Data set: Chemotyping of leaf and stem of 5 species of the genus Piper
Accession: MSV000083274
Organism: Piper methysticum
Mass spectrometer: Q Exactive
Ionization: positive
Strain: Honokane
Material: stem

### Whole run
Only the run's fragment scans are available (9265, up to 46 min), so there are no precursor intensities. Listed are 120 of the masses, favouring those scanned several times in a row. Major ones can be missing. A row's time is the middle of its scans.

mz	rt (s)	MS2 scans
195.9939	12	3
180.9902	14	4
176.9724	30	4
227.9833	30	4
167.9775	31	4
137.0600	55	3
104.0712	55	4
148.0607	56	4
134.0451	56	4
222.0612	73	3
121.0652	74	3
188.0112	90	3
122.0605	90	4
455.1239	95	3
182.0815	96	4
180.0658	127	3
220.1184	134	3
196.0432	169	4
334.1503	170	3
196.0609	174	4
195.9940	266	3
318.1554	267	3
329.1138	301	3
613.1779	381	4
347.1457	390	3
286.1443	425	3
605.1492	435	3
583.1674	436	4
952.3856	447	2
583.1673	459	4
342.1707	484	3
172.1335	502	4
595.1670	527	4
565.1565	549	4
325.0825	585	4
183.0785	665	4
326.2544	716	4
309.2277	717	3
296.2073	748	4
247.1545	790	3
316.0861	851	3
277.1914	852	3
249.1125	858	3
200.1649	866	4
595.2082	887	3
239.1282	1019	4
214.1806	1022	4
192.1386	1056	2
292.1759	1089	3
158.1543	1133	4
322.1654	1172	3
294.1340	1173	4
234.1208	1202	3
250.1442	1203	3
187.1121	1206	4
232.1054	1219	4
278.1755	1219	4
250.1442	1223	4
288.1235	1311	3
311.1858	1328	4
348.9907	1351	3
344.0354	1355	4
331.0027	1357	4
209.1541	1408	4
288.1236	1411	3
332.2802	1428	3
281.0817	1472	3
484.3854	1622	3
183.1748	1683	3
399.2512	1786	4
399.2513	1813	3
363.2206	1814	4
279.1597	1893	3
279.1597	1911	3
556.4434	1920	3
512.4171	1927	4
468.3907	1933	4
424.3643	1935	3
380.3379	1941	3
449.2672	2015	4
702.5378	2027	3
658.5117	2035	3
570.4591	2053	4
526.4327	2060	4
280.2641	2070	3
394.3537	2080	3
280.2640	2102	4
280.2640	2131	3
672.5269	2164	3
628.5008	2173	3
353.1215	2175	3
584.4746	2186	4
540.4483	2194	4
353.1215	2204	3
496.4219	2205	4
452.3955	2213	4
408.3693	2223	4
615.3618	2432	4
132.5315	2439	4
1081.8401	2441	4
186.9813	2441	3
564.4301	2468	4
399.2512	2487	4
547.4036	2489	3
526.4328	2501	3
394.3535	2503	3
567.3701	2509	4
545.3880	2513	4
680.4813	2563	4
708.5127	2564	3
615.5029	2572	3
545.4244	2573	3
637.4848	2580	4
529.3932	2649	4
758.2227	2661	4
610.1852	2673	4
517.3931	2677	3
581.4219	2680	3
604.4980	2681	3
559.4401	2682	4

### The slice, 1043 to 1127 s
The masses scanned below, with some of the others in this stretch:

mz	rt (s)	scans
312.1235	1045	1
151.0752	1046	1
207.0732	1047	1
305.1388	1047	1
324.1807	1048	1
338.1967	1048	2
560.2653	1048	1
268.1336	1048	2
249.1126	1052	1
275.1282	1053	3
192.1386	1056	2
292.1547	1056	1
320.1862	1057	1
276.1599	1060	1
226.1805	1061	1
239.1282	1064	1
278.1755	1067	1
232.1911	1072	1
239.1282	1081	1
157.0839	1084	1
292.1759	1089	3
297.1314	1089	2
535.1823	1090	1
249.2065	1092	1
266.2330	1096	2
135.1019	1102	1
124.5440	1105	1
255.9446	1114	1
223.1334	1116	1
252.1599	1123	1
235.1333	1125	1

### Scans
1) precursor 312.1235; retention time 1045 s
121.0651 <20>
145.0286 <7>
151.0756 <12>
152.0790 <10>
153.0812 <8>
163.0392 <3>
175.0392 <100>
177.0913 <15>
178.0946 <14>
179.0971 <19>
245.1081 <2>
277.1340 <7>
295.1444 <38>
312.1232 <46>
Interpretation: Ion formula C18H18NO4+; adduct and structure open. Confidence 0.94.
Fragment ions: 121.0651: C8H9O+; 145.0286: C9H5O2+; 151.0756: C9H11O2+; 175.0392: C10H7O3+; 177.0913: C11H13O2+; 312.1232: C18H18NO4+ (precursor)

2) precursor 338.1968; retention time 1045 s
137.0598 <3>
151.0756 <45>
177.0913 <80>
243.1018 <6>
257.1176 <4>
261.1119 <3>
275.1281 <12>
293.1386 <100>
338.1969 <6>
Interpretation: Ion formula C18H28NO5+; adduct and structure open. Confidence 0.97.
Fragment ions: 151.0756: C9H11O2+; 177.0913: C11H13O2+; 243.1018: C15H15O3+; 275.1281: C16H19O4+; 293.1386: C16H21O5+ (C2H7N lost); 338.1969: C18H28NO5+ (precursor)

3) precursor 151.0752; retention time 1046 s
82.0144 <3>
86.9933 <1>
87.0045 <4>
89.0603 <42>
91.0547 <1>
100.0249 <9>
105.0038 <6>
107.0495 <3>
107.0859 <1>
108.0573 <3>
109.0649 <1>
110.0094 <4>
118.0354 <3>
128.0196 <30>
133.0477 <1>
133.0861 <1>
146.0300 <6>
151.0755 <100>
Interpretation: Small ions: 107.0495 C7H7O+, 89.0603 C4H9O2+.

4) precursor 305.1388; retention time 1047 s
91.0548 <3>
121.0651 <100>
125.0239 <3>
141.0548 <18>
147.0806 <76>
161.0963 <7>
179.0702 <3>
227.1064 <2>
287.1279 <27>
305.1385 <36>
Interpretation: C17H21O5+; most likely C17H20O5 as [M+H]+. No structure assigned. Confidence 0.93.
Ranked candidates for C17H20O5 [M+H]+: 0.14 COc1ccc(CCC(O)Cc2cc(OC)cc(=O)o2)cc1 (in silico); 0.86 not listed
Fragment ions: 121.0651: C8H9O+; 141.0548: C7H9O3+; 147.0806: C10H11O+; 161.0963: C11H13O+; 287.1279: C17H19O4+ (H2O lost); 305.1385: C17H21O5+ (precursor)

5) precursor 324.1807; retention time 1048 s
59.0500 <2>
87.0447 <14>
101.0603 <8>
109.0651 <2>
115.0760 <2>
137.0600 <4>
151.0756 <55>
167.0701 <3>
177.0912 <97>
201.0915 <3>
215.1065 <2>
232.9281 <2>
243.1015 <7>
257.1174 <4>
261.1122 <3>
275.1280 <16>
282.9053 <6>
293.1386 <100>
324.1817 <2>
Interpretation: Losses from the precursor: CH5N to 293.1386. Tentative formulas, best first: C17H26NO5+ 0.70. Under C17H26NO5+: peaks explained: 293.1386 C16H21O5+, 275.1280 C16H19O4+, 257.1174 C16H17O3+, 243.1015 C15H15O3+, 177.0912 C11H13O2+, 151.0756 C9H11O2+, 137.0600 C8H9O2+, 101.0603 C5H9O2+, 87.0447 C4H7O2+.

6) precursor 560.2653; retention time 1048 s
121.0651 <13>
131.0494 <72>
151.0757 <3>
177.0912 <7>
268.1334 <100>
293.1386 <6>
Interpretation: Tentative formulas, best first: C33H38NO7+ 0.83. The first would be C33H37NO7 as [M+H]+. Under C33H38NO7+: fragments: 293.1386 C16H21O5+, 268.1334 C17H18NO2+, 177.0912 C11H13O2+, 131.0494 C9H7O+, 121.0651 C8H9O+.

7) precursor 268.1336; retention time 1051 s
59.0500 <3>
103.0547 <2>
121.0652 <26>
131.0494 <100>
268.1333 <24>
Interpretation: Ion formula C17H18NO2+; adduct and structure open. Confidence 1.00. Class: Cinnamic acids and derivatives.
Fragment ions: 121.0652: C8H9O+; 131.0494: C9H7O+; 268.1333: C17H18NO2+ (precursor)

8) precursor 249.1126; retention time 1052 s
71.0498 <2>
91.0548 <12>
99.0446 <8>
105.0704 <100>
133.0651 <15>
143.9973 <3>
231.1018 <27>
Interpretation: C14H17O4+; most likely C14H16O4 as [M+H]+. No structure assigned. Confidence 0.94.
Ranked candidates for C14H16O4 [M+H]+: 0.35 COC1=CC(=O)OC(CCc2ccccc2)C1O; 0.05 O=C(CCc1ccccc1)C1C(=O)OCC1CO (in silico); 0.04 3-ethyl-2-hydroxy-4-oxo-6-phenylhex-2-enoic acid, CCC(C(=O)CCc1ccccc1)=C(O)C(=O)O; 0.56 not listed
Fragment ions: 91.0548: C7H7+; 99.0446: C5H7O2+; 105.0704: C8H9+; 133.0651: C9H9O+; 231.1018: C14H15O3+ (H2O lost)

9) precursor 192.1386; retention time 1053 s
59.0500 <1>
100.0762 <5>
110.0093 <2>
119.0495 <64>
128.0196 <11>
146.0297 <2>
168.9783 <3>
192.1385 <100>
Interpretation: Ion formula C12H18NO+; adduct and structure open. Confidence 1.00. Class: Benzene and substituted derivatives.
Fragment ions: 100.0762: C5H10NO+ (C7H8 lost); 119.0495: C8H7O+ (C4H11N lost); 192.1385: C12H18NO+ (precursor)

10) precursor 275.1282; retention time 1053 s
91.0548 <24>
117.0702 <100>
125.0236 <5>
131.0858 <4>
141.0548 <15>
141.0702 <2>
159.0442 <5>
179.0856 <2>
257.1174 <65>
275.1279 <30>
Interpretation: Ion formula C16H19O4+; adduct and structure open. Confidence 1.00. Class: Pyrans.
Fragment ions: 91.0548: C7H7+; 117.0702: C9H9+; 125.0236: C6H5O3+; 141.0548: C7H9O3+; 159.0442: C10H7O2+; 257.1174: C16H17O3+ (H2O lost); 275.1279: C16H19O4+ (precursor)

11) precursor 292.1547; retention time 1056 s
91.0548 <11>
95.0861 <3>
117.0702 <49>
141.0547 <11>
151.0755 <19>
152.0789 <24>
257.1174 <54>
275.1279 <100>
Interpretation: [M+NH4]+ of C16H18O4; best candidate, uncertain: 6-(2-hydroxy-4-phenylbutyl)-4-methoxypyran-2-one, COc1cc(CC(O)CCc2ccccc2)oc(=O)c1. Confidence 0.62. Class: Pyrans.
Ranked candidates for C16H18O4 [M+NH4]+: 0.62 6-(2-hydroxy-4-phenylbutyl)-4-methoxypyran-2-one, COc1cc(CC(O)CCc2ccccc2)oc(=O)c1; 0.38 not listed
Fragment ions: 91.0548: C7H7+; 117.0702: C9H9+; 141.0547: C7H9O3+; 151.0755: C9H11O2+; 257.1174: C16H17O3+ (H2O + NH3 lost); 275.1279: C16H19O4+ (NH3 lost)

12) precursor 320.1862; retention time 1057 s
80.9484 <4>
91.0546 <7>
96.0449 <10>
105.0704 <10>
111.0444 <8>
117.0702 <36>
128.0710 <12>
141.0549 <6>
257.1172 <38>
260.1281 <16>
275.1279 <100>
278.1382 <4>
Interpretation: Ion formula C18H26NO4+; adduct and structure open. Confidence 0.94.
Fragment ions: 91.0546: C7H7+; 96.0449: C5H6NO+; 105.0704: C8H9+; 111.0444: C6H7O2+; 117.0702: C9H9+; 128.0710: C6H10NO2+; 141.0549: C7H9O3+; 257.1172: C16H17O3+; 260.1281: C15H18NO3+ (C3H8O lost); 275.1279: C16H19O4+ (C2H7N lost); 278.1382: C15H20NO4+ (C3H6 lost)

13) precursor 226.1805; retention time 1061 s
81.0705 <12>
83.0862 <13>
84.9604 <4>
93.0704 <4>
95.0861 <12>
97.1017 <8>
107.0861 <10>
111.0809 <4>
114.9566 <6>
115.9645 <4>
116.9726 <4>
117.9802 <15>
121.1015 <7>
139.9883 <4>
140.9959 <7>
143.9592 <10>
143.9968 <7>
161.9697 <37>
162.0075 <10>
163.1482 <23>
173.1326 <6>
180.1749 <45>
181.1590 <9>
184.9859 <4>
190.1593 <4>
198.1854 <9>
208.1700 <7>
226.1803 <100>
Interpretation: Ion formula C13H24NO2+; adduct and structure open. Confidence 1.00.
Ranked candidates: 0.09 13-amino-13-oxotridecanoic acid, NC(=O)CCCCCCCCCCCC(=O)O as [M+H-H2O]+ (in silico); 0.05 azacyclotetradecane-2,14-dione, O=C1CCCCCCCCCCCC(=O)N1 as [M+H]+; 0.86 not listed
Fragment ions: 81.0705: C6H9+; 83.0862: C6H11+; 93.0704: C7H9+; 95.0861: C7H11+; 97.1017: C7H13+; 107.0861: C8H11+; 111.0809: C7H11O+; 121.1015: C9H13+; 163.1482: C12H19+ (CH5NO2 lost); 173.1326: C13H17+ (2 H2O + NH3 lost); 180.1749: C12H22N+ (CH2O2 lost); 181.1590: C12H21O+ (CH3NO lost); 190.1593: C13H20N+ (2 H2O lost); 198.1854: C12H24NO+ (CO lost); 208.1700: C13H22NO+ (H2O lost); 226.1803: C13H24NO2+ (precursor)

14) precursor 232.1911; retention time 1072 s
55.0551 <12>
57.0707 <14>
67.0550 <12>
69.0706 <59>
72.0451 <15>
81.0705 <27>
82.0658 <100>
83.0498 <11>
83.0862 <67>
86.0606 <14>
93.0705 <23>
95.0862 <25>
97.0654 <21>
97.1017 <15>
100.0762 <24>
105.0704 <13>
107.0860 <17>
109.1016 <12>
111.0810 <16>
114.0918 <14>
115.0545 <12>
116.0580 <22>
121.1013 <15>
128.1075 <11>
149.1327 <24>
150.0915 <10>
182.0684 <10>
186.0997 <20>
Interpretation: Ion formula C12H26NO3+; adduct and structure open. Confidence 0.99.
Fragment ions: 55.0551: C4H7+; 57.0707: C4H9+; 67.0550: C5H7+; 69.0706: C5H9+; 72.0451: C3H6NO+; 81.0705: C6H9+; 82.0658: C5H8N+; 83.0498: C5H7O+; 83.0862: C6H11+; 86.0606: C4H8NO+; 93.0705: C7H9+; 95.0862: C7H11+; 97.0654: C6H9O+; 97.1017: C7H13+; 100.0762: C5H10NO+; 105.0704: C8H9+; 107.0860: C8H11+; 109.1016: C8H13+; 111.0810: C7H11O+; 114.0918: C6H12NO+; 121.1013: C9H13+; 128.1075: C7H14NO+; 149.1327: C11H17+

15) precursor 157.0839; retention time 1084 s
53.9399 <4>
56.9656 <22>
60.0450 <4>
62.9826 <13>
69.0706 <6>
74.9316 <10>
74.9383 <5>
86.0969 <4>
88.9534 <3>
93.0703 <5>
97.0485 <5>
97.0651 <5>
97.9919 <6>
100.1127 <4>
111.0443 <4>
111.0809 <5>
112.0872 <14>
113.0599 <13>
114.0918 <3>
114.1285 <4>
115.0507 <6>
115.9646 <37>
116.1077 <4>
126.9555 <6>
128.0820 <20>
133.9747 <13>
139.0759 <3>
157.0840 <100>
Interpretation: Small ions: 128.0820 C5H10N3O+, 115.0507 C4H7N2O2+, 113.0599 C6H9O2+, 112.0872 C5H10N3+, 111.0443 C6H7O2+.

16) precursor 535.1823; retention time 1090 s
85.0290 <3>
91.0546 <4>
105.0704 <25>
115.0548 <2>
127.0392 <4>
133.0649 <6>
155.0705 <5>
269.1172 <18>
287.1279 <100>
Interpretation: Ion formula C26H31O12+; adduct and structure open. Confidence 0.97. Class: Flavonoids.
Fragment ions: 105.0704: C8H9+; 133.0649: C9H9O+; 155.0705: C8H11O3+; 269.1172: C17H17O3+; 287.1279: C17H19O4+

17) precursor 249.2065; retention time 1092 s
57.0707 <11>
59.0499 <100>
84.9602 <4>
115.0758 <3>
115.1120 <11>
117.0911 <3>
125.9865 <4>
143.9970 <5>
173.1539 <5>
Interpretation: Ion formula C13H29O4+; adduct and structure open. Confidence 1.00. Class: Organooxygen compounds.
Fragment ions: 57.0707: C4H9+; 59.0499: C3H7O+; 115.1120: C7H15O+; 173.1539: C10H21O2+ (C3H8O2 lost)

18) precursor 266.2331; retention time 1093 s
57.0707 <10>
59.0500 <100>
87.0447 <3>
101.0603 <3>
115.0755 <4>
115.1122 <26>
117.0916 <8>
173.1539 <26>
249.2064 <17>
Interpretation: [M+NH4]+ of C13H28O4; a weak lead is Tri(propylene glycol) butyl ether, CCCCOCC(C)OCC(C)OCC(C)O or something close to it. Confidence 0.56. Class: Organooxygen compounds.
Ranked candidates for C13H28O4 [M+NH4]+: 0.37 Tri(propylene glycol) butyl ether, CCCCOCC(C)OCC(C)OCC(C)O; 0.14 3-[3-(3-butoxypropoxy)propoxy]propan-1-ol, CCCCOCCCOCCCOCCCO; 0.49 not listed
Fragment ions: 57.0707: C4H9+; 59.0500: C3H7O+; 115.1122: C7H15O+; 117.0916: C6H13O2+; 173.1539: C10H21O2+; 249.2064: C13H29O4+ (NH3 lost)

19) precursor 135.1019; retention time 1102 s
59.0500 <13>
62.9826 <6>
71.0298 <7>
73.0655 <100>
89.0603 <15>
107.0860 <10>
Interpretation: [M+H]+ of C6H14O3; a weak lead is 2-(2-Ethoxyethoxy)ethanol, CCOCCOCCO or something close to it. Confidence 0.52. Class: Organooxygen compounds.
Ranked candidates for C6H14O3 [M+H]+: 0.47 2-(2-Ethoxyethoxy)ethanol, CCOCCOCCO; 0.53 not listed
Fragment ions: 59.0500: C3H7O+ (C3H8O2 lost); 73.0655: C4H9O+ (C2H6O2 lost); 89.0603: C4H9O2+ (C2H6O lost)

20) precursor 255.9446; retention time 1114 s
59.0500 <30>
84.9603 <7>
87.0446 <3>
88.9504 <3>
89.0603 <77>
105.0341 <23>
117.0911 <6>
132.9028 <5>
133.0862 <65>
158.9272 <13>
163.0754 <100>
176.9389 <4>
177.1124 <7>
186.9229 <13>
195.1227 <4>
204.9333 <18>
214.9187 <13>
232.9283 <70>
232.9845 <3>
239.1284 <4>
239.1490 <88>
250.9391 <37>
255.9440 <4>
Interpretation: No confident match or formula.

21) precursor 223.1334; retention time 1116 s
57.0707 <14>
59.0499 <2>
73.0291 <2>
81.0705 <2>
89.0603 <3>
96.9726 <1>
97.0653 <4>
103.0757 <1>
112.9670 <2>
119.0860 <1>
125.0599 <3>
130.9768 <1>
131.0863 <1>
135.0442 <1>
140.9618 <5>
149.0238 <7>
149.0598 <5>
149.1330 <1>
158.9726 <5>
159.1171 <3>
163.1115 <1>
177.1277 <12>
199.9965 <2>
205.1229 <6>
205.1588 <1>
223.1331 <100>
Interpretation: C13H19O3+; most likely C13H18O3 as [M+H]+. No structure assigned. Confidence 0.92.
Fragment ions: 57.0707: C4H9+; 59.0499: C3H7O+; 73.0291: C3H5O2+; 81.0705: C6H9+; 97.0653: C6H9O+; 119.0860: C9H11+; 125.0599: C7H9O2+ (C6H10O lost); 131.0863: C10H11+ (C3H8O3 lost); 135.0442: C8H7O2+ (C5H12O lost); 149.0598: C9H9O2+ (C4H10O lost); 149.1330: C11H17+ (C2H2O3 lost); 159.1171: C12H15+ (CH2O2 + H2O lost); 163.1115: C11H15O+ (C2H4O2 lost); 177.1277: C12H17O+ (CH2O2 lost); 205.1229: C13H17O2+ (H2O lost); 223.1331: C13H19O3+ (precursor)

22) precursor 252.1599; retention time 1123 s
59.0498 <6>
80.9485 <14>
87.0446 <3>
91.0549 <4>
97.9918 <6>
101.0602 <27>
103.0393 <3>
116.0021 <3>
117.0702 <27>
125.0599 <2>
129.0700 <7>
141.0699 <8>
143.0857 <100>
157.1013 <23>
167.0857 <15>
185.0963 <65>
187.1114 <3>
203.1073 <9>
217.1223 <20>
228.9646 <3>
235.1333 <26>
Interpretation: Ion formula C14H22NO3+; adduct and structure open. Confidence 1.00.
Fragment ions: 59.0498: C3H7O+; 101.0602: C5H9O2+; 117.0702: C9H9+; 129.0700: C10H9+; 141.0699: C11H9+; 143.0857: C11H11+; 157.1013: C12H13+; 167.0857: C13H11+; 185.0963: C13H13O+; 203.1073: C13H15O2+; 217.1223: C14H17O2+ (H2O + NH3 lost); 235.1333: C14H19O3+ (NH3 lost)

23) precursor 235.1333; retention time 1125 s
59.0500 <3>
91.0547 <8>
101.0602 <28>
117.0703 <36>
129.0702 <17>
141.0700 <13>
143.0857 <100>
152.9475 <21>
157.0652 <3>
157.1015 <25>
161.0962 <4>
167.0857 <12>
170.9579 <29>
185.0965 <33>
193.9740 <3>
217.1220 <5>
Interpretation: Ion formula C14H19O3+; adduct and structure open. Confidence 0.99.
Fragment ions: 91.0547: C7H7+; 101.0602: C5H9O2+; 117.0703: C9H9+; 129.0702: C10H9+; 141.0700: C11H9+; 143.0857: C11H11+ (C3H8O3 lost); 157.1015: C12H13+ (C2H6O3 lost); 167.0857: C13H11+; 185.0965: C13H13O+; 217.1220: C14H17O2+ (H2O lost)

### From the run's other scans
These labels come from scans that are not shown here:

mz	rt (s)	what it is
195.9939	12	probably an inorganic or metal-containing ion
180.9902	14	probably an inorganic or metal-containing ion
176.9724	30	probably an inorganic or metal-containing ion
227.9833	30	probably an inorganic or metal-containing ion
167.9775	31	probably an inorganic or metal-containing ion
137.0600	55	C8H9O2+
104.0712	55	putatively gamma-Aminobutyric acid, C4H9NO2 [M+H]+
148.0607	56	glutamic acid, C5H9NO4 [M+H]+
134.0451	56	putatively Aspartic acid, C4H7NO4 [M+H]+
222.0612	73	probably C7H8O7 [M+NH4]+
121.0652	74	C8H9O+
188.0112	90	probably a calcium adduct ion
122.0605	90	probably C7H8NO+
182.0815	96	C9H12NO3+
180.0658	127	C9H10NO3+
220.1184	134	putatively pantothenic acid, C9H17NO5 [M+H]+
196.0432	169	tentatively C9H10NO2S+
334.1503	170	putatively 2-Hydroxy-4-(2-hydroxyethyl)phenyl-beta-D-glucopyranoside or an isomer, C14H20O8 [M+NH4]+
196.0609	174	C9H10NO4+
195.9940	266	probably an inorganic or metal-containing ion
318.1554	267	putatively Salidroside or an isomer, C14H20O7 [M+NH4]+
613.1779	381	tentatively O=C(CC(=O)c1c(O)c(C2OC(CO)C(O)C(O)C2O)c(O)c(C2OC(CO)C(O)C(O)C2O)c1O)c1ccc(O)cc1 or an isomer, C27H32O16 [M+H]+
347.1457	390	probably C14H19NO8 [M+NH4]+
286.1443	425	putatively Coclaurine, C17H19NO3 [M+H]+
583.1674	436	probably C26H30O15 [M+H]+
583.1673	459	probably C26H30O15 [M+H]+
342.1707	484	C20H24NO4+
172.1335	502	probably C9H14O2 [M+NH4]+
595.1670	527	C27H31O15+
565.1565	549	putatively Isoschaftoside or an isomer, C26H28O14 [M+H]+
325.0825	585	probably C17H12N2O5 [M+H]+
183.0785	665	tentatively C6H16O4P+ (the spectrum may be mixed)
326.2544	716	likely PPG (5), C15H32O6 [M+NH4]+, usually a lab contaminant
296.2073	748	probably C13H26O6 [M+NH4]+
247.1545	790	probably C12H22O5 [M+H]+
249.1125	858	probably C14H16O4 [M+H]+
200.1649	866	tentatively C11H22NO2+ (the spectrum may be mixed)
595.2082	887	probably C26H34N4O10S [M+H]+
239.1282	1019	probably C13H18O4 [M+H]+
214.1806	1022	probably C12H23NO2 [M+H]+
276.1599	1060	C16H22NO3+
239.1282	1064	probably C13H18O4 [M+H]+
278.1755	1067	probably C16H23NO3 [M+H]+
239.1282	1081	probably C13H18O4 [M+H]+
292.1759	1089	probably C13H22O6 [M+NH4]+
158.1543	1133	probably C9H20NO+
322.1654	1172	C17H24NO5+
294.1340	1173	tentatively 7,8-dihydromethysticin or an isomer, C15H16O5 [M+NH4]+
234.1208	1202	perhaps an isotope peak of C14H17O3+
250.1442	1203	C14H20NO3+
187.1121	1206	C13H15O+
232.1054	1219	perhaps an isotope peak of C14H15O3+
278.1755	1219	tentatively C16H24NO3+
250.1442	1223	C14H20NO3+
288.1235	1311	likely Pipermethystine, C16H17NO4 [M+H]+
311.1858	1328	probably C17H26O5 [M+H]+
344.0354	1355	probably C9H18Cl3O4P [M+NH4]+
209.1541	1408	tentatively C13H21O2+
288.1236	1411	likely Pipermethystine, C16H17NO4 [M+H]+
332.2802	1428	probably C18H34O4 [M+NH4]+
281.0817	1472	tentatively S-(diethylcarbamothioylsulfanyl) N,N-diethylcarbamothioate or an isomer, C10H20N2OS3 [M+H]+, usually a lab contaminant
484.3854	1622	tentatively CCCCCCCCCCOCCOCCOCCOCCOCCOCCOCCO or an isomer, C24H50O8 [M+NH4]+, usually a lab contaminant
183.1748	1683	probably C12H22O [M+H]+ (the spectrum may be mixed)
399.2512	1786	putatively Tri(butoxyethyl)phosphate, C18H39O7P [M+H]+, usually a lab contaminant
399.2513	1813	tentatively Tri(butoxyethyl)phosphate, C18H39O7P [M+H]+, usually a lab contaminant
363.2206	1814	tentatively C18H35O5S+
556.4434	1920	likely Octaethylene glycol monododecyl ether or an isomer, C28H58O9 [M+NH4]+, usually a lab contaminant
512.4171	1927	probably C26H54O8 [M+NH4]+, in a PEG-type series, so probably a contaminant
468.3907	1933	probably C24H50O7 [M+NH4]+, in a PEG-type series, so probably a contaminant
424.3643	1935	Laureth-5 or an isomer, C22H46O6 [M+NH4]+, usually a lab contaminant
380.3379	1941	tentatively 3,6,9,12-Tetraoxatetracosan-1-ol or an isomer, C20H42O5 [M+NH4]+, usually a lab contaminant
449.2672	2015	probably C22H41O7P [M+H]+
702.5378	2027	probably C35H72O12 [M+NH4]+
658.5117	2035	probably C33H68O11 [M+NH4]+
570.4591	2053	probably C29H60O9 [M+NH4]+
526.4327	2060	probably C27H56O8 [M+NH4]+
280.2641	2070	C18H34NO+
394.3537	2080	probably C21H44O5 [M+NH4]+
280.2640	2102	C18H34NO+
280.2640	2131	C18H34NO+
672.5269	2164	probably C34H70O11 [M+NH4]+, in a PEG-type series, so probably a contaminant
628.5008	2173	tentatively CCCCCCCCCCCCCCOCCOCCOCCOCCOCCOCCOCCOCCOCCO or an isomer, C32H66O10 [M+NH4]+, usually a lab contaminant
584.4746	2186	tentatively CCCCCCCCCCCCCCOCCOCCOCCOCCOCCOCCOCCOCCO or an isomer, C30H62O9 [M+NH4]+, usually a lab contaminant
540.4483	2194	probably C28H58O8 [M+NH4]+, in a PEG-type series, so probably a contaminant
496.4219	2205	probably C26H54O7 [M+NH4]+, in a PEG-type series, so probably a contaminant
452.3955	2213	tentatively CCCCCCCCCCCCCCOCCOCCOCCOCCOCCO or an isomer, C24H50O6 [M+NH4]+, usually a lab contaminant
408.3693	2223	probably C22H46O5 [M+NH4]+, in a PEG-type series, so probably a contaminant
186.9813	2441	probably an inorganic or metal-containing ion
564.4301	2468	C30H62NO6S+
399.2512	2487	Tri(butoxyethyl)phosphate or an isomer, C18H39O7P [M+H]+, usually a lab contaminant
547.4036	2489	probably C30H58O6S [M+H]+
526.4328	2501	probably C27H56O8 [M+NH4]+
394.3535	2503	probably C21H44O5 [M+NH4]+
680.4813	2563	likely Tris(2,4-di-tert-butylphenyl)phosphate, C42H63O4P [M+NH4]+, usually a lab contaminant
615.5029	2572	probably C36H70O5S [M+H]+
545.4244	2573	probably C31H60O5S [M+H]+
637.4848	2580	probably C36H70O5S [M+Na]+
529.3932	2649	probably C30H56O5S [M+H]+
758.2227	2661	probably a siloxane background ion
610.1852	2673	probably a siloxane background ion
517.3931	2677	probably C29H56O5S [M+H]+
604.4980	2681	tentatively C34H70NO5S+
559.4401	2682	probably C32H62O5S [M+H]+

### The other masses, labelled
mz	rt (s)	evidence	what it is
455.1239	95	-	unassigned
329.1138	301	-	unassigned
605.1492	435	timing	probably [M+Na]+ of the molecule that gives 583.1674 (C26H30O15)
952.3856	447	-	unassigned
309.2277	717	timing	probably [M+H]+ of the molecule that gives 326.2544 (likely PPG (5)), usually a lab contaminant
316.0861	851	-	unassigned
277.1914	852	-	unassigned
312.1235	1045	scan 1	C18H18NO4+
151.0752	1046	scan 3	unassigned
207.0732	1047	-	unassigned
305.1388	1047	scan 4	probably C17H20O5 [M+H]+
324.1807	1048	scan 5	unassigned
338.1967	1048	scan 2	C18H28NO5+
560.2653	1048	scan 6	unassigned
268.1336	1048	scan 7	C17H18NO2+
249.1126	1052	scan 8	probably C14H16O4 [M+H]+
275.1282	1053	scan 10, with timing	probably [M+H]+ of the molecule that gives 292.1547 (C16H18O4)
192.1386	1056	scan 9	C12H18NO+
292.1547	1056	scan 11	tentatively 6-(2-hydroxy-4-phenylbutyl)-4-methoxypyran-2-one, C16H18O4 [M+NH4]+
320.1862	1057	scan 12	C18H26NO4+
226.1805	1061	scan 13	C13H24NO2+
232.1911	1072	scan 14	C12H26NO3+
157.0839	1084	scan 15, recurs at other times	unassigned (perhaps background, or a peak's tail)
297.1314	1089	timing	probably [M+Na]+ of the molecule that gives 292.1759 (C13H22O6)
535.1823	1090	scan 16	C26H31O12+
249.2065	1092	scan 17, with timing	probably [M+H]+ of the molecule that gives 266.2330 (tentatively Tri(propylene glycol) butyl ether or an isomer), usually a lab contaminant
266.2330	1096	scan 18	tentatively Tri(propylene glycol) butyl ether or an isomer, C13H28O4 [M+NH4]+, usually a lab contaminant
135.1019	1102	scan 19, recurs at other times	tentatively 2-(2-Ethoxyethoxy)ethanol or an isomer, C6H14O3 [M+H]+, usually a lab contaminant (perhaps background, or a peak's tail)
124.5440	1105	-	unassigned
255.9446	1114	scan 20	unassigned
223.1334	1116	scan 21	probably C13H18O3 [M+H]+
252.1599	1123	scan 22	C14H22NO3+
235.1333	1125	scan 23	C14H19O3+
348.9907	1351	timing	probably [M+Na]+ of the molecule that gives 344.0354 (C9H18Cl3O4P)
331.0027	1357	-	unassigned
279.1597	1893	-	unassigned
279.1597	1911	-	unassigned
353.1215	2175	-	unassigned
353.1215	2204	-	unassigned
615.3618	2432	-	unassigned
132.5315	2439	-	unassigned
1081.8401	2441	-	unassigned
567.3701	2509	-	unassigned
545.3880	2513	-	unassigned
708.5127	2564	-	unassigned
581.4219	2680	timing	probably [M+Na]+ of the molecule that gives 559.4401 (C32H62O5S)

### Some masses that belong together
- At 436 s, 2 masses probably come from one molecule, C26H30O15: 583.1674 [M+H]+ and 605.1492 [M+Na]+.
- At 716 s, 2 masses probably come from one molecule, likely PPG (5) (C15H32O6), usually a lab contaminant: 326.2544 [M+NH4]+ and 309.2277 [M+H]+.
- At 1056 s, 2 masses probably come from one molecule, tentatively 6-(2-hydroxy-4-phenylbutyl)-4-methoxypyran-2-one (C16H18O4): 292.1547 [M+NH4]+ and 275.1282 [M+H]+.
- At 1089 s, 2 masses probably come from one molecule, C13H22O6: 292.1759 [M+NH4]+ and 297.1314 [M+Na]+.
- At 1096 s, 2 masses probably come from one molecule, tentatively Tri(propylene glycol) butyl ether or an isomer (C13H28O4), usually a lab contaminant: 266.2330 [M+NH4]+ and 249.2065 [M+H]+.
- At 1355 s, 2 masses probably come from one molecule, C9H18Cl3O4P: 344.0354 [M+NH4]+ and 348.9907 [M+Na]+.
- At 2682 s, 2 masses probably come from one molecule, C32H62O5S: 559.4401 [M+H]+ and 581.4219 [M+Na]+.